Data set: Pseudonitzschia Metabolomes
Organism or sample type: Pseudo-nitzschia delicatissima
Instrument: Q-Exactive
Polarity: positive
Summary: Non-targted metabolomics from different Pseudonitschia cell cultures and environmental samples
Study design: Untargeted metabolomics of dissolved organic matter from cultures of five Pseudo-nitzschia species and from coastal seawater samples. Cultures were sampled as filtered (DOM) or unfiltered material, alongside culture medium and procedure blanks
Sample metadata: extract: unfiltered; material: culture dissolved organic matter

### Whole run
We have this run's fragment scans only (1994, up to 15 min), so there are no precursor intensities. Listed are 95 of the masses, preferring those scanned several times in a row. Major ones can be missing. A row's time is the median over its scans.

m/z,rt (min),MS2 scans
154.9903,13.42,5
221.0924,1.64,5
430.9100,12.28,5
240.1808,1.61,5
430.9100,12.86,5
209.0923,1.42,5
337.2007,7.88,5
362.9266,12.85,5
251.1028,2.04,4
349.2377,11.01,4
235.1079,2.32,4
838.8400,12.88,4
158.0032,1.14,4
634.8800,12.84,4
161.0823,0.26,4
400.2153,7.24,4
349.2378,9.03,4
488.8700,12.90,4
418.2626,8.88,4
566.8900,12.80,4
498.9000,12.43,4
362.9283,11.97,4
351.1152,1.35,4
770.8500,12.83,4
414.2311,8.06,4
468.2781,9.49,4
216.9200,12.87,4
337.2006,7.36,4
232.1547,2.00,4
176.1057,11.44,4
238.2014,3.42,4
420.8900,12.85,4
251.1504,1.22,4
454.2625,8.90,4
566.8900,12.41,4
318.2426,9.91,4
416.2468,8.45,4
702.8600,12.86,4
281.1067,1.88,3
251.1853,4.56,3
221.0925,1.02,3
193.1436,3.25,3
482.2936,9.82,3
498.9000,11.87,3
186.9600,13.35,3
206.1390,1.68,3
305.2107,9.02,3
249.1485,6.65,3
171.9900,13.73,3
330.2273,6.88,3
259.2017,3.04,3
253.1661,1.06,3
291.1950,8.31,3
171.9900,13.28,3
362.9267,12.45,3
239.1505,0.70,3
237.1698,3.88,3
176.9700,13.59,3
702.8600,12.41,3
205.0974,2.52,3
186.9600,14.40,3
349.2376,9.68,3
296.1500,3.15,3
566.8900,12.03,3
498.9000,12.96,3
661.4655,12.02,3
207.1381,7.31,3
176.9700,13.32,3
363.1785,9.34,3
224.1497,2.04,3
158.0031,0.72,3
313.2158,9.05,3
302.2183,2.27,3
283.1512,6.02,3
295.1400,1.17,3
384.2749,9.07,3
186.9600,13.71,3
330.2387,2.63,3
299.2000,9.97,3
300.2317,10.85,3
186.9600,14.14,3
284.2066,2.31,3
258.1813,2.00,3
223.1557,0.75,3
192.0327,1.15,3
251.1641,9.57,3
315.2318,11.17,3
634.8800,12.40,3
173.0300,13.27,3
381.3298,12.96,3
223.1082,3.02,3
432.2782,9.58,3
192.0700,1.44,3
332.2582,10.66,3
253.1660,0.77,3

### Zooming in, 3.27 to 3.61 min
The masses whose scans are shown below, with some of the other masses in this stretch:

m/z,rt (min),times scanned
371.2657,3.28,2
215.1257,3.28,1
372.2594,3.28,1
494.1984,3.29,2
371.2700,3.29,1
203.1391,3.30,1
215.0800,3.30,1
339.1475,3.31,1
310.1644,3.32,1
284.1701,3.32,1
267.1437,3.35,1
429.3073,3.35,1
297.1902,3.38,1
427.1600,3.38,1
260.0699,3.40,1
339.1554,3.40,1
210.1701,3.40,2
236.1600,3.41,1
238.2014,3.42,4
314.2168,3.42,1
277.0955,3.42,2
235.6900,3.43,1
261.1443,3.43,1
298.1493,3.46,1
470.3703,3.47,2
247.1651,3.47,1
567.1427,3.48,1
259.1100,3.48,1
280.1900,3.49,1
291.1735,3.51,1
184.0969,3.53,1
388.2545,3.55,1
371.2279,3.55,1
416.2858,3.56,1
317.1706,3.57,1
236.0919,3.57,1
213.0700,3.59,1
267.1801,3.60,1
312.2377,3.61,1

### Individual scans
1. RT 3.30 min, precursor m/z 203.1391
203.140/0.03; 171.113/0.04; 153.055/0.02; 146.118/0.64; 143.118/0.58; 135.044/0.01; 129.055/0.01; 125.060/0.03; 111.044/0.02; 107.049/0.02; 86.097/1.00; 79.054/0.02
The ion is C9H19N2O3+. Confidence 1.00. Class: Carboxylic acids and derivatives.
Peak formulas, by exact mass: 203.140 = C9H19N2O3+ (precursor) | 146.118 = C7H16NO2+ | 143.118 = C7H15N2O+ | 86.097 = C5H12N+

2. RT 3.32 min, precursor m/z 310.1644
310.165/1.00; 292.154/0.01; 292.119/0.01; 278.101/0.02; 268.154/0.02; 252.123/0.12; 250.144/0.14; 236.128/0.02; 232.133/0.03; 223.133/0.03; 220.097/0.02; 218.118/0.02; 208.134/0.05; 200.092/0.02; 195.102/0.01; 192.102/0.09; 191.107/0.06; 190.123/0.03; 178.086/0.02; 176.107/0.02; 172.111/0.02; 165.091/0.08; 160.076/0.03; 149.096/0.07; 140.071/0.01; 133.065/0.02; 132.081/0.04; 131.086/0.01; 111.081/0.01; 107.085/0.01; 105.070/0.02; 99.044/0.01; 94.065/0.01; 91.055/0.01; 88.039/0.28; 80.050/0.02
The ion is C16H24NO5+. Confidence 1.00.
Peak formulas, by exact mass: 310.165 = C16H24NO5+ (precursor) | 292.154 = C16H22NO4+ | 268.154 = C14H22NO4+ | 252.123 = C13H18NO4+ | 250.144 = C14H20NO3+ | 236.128 = C13H18NO3+ | 232.133 = C14H18NO2+ | 223.133 = C13H19O3+ | 220.097 = C12H14NO3+ | 218.118 = C13H16NO2+ | 208.134 = C12H18NO2+ | 200.092 = C9H14NO4+ | 192.102 = C11H14NO2+ | 191.107 = C12H15O2+ | 190.123 = C12H16NO+ | 178.086 = C10H12NO2+ | 176.107 = C11H14NO+ | 165.091 = C10H13O2+ | 160.076 = C10H10NO+ | 149.096 = C10H13O+ | 140.071 = C7H10NO2+ | 133.065 = C9H9O+ | 132.081 = C9H10N+ | 111.081 = C7H11O+ | 105.070 = C8H9+ | 99.044 = C5H7O2+ | 88.039 = C3H6NO2+ | 80.050 = C5H6N+

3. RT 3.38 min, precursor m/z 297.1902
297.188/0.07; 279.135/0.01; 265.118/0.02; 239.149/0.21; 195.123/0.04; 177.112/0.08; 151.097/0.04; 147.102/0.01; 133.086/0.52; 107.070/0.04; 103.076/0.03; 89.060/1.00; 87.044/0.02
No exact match. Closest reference: Tetraethyleneglycol monobutyl ether, CCCCOCCOCCOCCOCCO ([M+H]+ 251.1853), shifted by +46.0055 (+CH2O2). So [M+H]+ of C13H28O7. The link is tentative.
Peak formulas, by exact mass: 297.188 = C13H29O7+ (precursor) | 195.123 = C8H19O5+ | 177.112 = C8H17O4+ | 151.097 = C6H15O4+ | 147.102 = C7H15O3+ | 133.086 = C6H13O3+ | 107.070 = C4H11O3+ | 103.076 = C5H11O2+ | 89.060 = C4H9O2+ | 87.044 = C4H7O2+

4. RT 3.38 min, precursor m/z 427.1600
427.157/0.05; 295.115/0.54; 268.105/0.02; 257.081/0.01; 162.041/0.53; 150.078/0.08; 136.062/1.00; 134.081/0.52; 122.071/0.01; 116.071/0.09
C16H23N6O8+; most likely C16H22N6O8 as [M+H]+. No structure assigned. Confidence 0.99. Class: Purine nucleosides.
Chance of each structure for C16H22N6O8 [M+H]+: COC(=O)C(NC(=O)Nc1ncnc2c1ncn2C1OC(CO)C(O)C1O)C(C)O (in silico) 0.10 | CCC(O)C(NC(=O)Nc1ncnc2c1ncn2C1OC(CO)C(O)C1O)C(=O)O 0.08 | none of these 0.82
Peak formulas, by exact mass: 427.157 = C16H23N6O8+ (precursor) | 295.115 = C11H15N6O4+ | 162.041 = C6H4N5O+ | 150.078 = C6H8N5+ | 136.062 = C5H6N5+ | 134.081 = C5H12NO3+ | 116.071 = C5H10NO2+

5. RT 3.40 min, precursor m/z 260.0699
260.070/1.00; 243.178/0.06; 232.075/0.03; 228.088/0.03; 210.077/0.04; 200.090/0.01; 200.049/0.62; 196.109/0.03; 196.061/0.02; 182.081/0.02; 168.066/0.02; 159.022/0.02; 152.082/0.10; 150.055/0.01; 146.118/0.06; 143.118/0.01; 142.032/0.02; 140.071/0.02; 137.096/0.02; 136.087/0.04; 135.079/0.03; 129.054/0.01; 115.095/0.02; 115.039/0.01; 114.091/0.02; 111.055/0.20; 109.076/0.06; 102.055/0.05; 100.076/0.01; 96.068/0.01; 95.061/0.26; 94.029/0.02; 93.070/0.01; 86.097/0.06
C9H14N3O4S+; most likely C9H13N3O4S as [M+H]+. No structure assigned. Confidence 0.94.
Peak formulas, by exact mass: 260.070 = C9H14N3O4S+ (precursor) | 232.075 = C8H14N3O3S+ | 200.049 = C7H10N3O2S+ | 196.109 = C9H14N3O2+ | 152.082 = C7H10N3O+ | 136.087 = C7H10N3+ | 111.055 = C5H7N2O+ | 109.076 = C6H9N2+ | 102.055 = C4H8NO2+ | 95.061 = C5H7N2+ | 86.097 = C5H12N+

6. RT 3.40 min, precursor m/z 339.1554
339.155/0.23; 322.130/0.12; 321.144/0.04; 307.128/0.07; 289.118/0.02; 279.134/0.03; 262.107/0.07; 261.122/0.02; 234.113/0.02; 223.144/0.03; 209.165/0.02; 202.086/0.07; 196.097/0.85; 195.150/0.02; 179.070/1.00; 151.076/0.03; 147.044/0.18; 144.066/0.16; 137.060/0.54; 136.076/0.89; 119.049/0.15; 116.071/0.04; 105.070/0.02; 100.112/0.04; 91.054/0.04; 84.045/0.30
The ion is C16H23N2O6+. Confidence 1.00. Class: Carboxylic acids and derivatives.
Peak formulas, by exact mass: 339.155 = C16H23N2O6+ (precursor) | 322.130 = C16H20NO6+ | 321.144 = C16H21N2O5+ | 307.128 = C15H19N2O5+ | 262.107 = C14H16NO4+ | 202.086 = C12H12NO2+ | 196.097 = C10H14NO3+ | 179.070 = C10H11O3+ | 147.044 = C9H7O2+ | 144.066 = C6H10NO3+ | 137.060 = C8H9O2+ | 136.076 = C8H10NO+ | 119.049 = C8H7O+ | 116.071 = C5H10NO2+ | 100.112 = C6H14N+ | 84.045 = C4H6NO+

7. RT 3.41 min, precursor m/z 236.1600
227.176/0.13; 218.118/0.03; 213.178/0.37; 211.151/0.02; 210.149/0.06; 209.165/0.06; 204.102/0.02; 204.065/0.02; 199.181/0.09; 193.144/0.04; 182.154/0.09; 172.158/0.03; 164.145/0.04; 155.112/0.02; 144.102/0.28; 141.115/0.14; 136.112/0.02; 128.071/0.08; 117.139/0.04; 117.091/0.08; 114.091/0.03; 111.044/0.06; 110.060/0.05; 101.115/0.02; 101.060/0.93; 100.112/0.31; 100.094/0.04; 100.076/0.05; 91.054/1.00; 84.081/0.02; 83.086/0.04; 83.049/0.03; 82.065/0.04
By mass alone: 144.102 C7H14NO2+, 117.091 C6H13O2+, 101.060 C5H9O2+, 100.112 C6H14N+. No formula scored well. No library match.

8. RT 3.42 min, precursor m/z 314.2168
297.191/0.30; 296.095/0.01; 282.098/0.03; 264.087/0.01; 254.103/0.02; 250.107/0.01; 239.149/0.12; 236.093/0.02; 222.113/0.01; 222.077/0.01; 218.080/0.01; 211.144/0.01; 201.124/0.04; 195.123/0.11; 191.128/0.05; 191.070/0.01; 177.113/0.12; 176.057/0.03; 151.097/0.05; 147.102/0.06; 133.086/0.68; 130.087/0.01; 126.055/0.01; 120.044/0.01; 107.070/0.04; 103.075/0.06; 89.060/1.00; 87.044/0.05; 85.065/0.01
Comes out with scan 3, and together they fit one molecule, C13H28O7, as [M+H]+ there and [M+NH4]+ here. So this ion is probably C13H32NO7+.
Peak formulas, by exact mass: 297.191 = C13H29O7+ | 239.149 = C10H23O6+ | 195.123 = C8H19O5+ | 151.097 = C6H15O4+ | 147.102 = C7H15O3+ | 133.086 = C6H13O3+ | 103.075 = C5H11O2+ | 89.060 = C4H9O2+ | 87.044 = C4H7O2+

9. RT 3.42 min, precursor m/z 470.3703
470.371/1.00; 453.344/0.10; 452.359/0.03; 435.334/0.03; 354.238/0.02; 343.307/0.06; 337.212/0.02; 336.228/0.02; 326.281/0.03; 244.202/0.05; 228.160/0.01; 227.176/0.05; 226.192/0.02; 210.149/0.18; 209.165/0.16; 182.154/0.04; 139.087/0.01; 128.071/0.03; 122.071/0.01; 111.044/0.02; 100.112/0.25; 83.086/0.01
C24H48N5O4+; most likely C24H47N5O4 as [M+H]+. No structure assigned. Confidence 0.99.
Peak formulas, by exact mass: 470.371 = C24H48N5O4+ (precursor) | 453.344 = C24H45N4O4+ | 452.359 = C24H46N5O3+ | 435.334 = C24H43N4O3+ | 354.238 = C18H32N3O4+ | 343.307 = C18H39N4O2+ | 326.281 = C18H36N3O2+ | 244.202 = C12H26N3O2+ | 228.160 = C12H22NO3+ | 227.176 = C12H23N2O2+ | 226.192 = C12H24N3O+ | 210.149 = C12H20NO2+ | 209.165 = C12H21N2O+ | 182.154 = C11H20NO+ | 139.087 = C7H11N2O+ | 128.071 = C6H10NO2+ | 111.044 = C6H7O2+ | 100.112 = C6H14N+ | 83.086 = C6H11+

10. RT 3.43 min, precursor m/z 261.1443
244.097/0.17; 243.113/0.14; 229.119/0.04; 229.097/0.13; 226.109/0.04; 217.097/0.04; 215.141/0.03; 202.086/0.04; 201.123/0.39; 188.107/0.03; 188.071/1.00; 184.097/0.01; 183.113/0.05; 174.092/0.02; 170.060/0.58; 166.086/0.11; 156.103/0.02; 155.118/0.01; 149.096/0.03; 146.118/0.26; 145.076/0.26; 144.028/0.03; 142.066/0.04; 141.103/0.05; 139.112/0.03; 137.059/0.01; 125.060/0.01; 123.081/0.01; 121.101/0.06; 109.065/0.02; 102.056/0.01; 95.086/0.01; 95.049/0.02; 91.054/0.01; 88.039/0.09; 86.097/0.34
Ion formula probably C11H21N2O5+. Some main peaks are unassigned, so the spectrum may be mixed.

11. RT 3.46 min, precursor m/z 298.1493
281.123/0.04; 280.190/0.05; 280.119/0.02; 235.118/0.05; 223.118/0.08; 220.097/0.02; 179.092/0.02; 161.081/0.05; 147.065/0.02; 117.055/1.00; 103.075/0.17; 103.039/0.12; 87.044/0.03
The ion is C11H24NO8+. Confidence 1.00. Class: Carboxylic acids and derivatives.
Peak formulas, by exact mass: 235.118 = C10H19O6+ | 223.118 = C9H19O6+ | 161.081 = C7H13O4+ | 117.055 = C5H9O3+ | 103.075 = C5H11O2+ | 103.039 = C4H7O3+

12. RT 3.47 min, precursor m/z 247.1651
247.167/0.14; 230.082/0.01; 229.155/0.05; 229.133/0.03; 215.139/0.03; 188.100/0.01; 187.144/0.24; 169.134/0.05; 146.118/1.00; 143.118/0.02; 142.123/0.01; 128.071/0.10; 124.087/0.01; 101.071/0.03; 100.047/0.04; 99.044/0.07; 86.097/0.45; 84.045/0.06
C11H23N2O4+; most likely C11H22N2O4 as [M+H]+. No structure assigned. Confidence 0.99. Class: Carboxylic acids and derivatives.
Chance of each structure for C11H22N2O4 [M+H]+: CCC(C)C(NC(=O)C(N)C(C)O)C(=O)OC (in silico) 0.07 | COC(=O)C(CC(C)C)NC(=O)C(N)C(C)O (in silico) 0.06 | none of these 0.87
Peak formulas, by exact mass: 247.167 = C11H23N2O4+ (precursor) | 229.155 = C11H21N2O3+ | 187.144 = C9H19N2O2+ | 169.134 = C9H17N2O+ | 146.118 = C7H16NO2+ | 128.071 = C6H10NO2+ | 99.044 = C5H7O2+ | 86.097 = C5H12N+ | 84.045 = C4H6NO+

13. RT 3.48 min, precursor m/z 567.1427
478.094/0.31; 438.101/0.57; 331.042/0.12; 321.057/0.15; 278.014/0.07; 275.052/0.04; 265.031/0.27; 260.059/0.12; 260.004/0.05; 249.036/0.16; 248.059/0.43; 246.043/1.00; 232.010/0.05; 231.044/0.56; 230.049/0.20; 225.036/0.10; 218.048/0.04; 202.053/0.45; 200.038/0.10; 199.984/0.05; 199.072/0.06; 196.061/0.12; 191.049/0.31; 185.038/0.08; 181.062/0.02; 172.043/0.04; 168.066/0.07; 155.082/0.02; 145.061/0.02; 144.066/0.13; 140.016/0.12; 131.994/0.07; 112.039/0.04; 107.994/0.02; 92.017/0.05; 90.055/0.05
Losses from the precursor: C5H7NO3 to 438.101. By mass alone: 168.066 C8H10NO3+, 144.066 C6H10NO3+. Formula candidates: C28H27N2O9S+, score 0.14. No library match.

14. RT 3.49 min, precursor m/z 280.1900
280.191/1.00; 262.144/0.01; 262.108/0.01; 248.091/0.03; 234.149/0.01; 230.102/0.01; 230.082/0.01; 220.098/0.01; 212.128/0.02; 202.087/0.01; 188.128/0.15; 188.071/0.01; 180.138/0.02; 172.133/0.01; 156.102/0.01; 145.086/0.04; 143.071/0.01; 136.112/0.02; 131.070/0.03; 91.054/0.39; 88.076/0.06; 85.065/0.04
The ion is C16H26NO3+. Confidence 0.99. Class: Benzene and substituted derivatives.
Peak formulas, by exact mass: 280.191 = C16H26NO3+ (precursor) | 212.128 = C11H18NO3+ | 188.128 = C9H18NO3+ | 180.138 = C11H18NO+ | 145.086 = C7H13O3+ | 131.070 = C6H11O3+ | 91.054 = C7H7+ | 88.076 = C4H10NO+ | 85.065 = C5H9O+

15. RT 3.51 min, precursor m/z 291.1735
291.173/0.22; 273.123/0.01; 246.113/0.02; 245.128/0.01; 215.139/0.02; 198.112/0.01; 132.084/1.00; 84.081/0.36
C13H27N2O3S+; most likely C13H26N2O3S as [M+H]+. No structure assigned. Confidence 1.00. Class: Carboxylic acids and derivatives.
Peak formulas, by exact mass: 291.173 = C13H27N2O3S+ (precursor) | 132.084 = C6H14NS+ | 84.081 = C5H10N+

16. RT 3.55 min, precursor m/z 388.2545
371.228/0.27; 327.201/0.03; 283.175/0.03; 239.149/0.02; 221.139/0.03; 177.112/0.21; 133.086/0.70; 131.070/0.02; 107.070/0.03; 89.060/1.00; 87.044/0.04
[M+NH4]+ of C16H34O9: Octaethylene glycol, OCCOCCOCCOCCOCCOCCOCCOCCO. Confidence 0.91. Class: Organooxygen compounds.
Chance of each structure for C16H34O9 [M+NH4]+: Octaethylene glycol, OCCOCCOCCOCCOCCOCCOCCOCCO 0.91 | none of these 0.09
Peak formulas, by exact mass: 371.228 = C16H35O9+ | 177.112 = C8H17O4+ | 133.086 = C6H13O3+ | 89.060 = C4H9O2+

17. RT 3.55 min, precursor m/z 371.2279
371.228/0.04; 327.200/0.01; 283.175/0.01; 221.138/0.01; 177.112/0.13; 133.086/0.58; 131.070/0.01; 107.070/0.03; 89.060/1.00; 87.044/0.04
Appears at about the same time as scan 16, and together they fit one molecule, C16H34O9, as [M+NH4]+ there and [M+H]+ here. That would make the ion C16H35O9+.
Peak formulas, by exact mass: 371.228 = C16H35O9+ (precursor) | 177.112 = C8H17O4+ | 133.086 = C6H13O3+ | 89.060 = C4H9O2+ | 87.044 = C4H7O2+

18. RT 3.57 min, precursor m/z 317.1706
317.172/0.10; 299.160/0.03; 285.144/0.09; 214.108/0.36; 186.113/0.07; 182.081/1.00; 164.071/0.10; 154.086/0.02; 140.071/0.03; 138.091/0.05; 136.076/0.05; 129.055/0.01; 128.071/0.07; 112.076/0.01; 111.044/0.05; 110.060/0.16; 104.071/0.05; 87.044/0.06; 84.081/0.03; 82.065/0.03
The ion is C14H25N2O6+. Confidence 0.99.
Peak formulas, by exact mass: 317.172 = C14H25N2O6+ (precursor) | 285.144 = C13H21N2O5+ | 214.108 = C10H16NO4+ | 186.113 = C9H16NO3+ | 182.081 = C9H12NO3+ | 164.071 = C9H10NO2+ | 138.091 = C8H12NO+ | 136.076 = C8H10NO+ | 128.071 = C6H10NO2+ | 111.044 = C6H7O2+ | 110.060 = C6H8NO+ | 104.071 = C4H10NO2+ | 87.044 = C4H7O2+

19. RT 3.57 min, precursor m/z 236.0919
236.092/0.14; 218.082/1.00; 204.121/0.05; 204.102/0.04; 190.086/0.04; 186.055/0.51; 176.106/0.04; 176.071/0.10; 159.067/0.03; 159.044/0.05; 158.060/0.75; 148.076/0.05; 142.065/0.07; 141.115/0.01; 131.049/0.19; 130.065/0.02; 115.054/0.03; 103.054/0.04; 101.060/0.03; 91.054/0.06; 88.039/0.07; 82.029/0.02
C12H14NO4+; most likely C12H13NO4 as [M+H]+. No structure assigned. Confidence 0.96.
Peak formulas, by exact mass: 236.092 = C12H14NO4+ (precursor) | 218.082 = C12H12NO3+ | 186.055 = C11H8NO2+ | 176.071 = C10H10NO2+ | 159.044 = C10H7O2+ | 158.060 = C10H8NO+ | 148.076 = C9H10NO+ | 142.065 = C10H8N+ | 131.049 = C9H7O+ | 91.054 = C7H7+ | 88.039 = C3H6NO2+

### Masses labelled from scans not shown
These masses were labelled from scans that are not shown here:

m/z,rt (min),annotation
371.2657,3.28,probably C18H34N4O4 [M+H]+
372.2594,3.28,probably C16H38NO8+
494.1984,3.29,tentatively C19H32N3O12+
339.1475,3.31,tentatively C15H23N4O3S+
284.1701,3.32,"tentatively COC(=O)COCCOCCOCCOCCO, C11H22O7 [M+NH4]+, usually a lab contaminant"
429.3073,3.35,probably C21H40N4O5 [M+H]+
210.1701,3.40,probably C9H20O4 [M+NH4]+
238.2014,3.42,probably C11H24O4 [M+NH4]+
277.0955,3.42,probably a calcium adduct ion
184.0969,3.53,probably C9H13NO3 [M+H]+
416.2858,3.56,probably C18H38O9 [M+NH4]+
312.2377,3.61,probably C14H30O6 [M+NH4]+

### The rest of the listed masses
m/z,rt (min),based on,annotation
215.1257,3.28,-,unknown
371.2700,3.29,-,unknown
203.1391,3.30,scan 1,C9H19N2O3+
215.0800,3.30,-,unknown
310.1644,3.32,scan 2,C16H24NO5+
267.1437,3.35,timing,"probably [M+H]+ of the molecule that gives 284.1701 (tentatively COC(=O)COCCOCCOCCOCCO), usually a lab contaminant"
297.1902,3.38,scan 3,probably C13H28O7 [M+H]+
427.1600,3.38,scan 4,probably C16H22N6O8 [M+H]+
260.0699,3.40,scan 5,probably C9H13N3O4S [M+H]+
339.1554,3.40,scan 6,C16H23N2O6+
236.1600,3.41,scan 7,unknown
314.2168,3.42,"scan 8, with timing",probably [M+NH4]+ of the molecule that gives 297.1902 (C13H28O7)
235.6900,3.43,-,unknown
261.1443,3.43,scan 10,tentatively C11H21N2O5+ (the spectrum may be mixed)
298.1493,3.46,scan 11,C11H24NO8+
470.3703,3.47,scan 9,probably C24H47N5O4 [M+H]+
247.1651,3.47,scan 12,probably C11H22N2O4 [M+H]+
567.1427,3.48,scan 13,unknown
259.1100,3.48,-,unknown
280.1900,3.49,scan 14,C16H26NO3+
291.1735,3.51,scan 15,probably C13H26N2O3S [M+H]+
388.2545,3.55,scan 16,"Octaethylene glycol, C16H34O9 [M+NH4]+, usually a lab contaminant"
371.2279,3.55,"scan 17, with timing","probably [M+H]+ of the molecule that gives 388.2545 (Octaethylene glycol), usually a lab contaminant"
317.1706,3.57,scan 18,C14H25N2O6+
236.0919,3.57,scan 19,probably C12H13NO4 [M+H]+
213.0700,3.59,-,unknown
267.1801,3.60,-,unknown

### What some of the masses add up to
- At 3.32 min, 2 masses probably come from one molecule, tentatively COC(=O)COCCOCCOCCOCCO (C11H22O7), usually a lab contaminant: 284.1701 [M+NH4]+ and 267.1437 [M+H]+.
- At 3.38 min, 2 masses probably come from one molecule, C13H28O7: 297.1902 [M+H]+ and 314.2168 [M+NH4]+.
- At 3.55 min, 2 masses probably come from one molecule, Octaethylene glycol (C16H34O9), usually a lab contaminant: 388.2545 [M+NH4]+ and 371.2279 [M+H]+.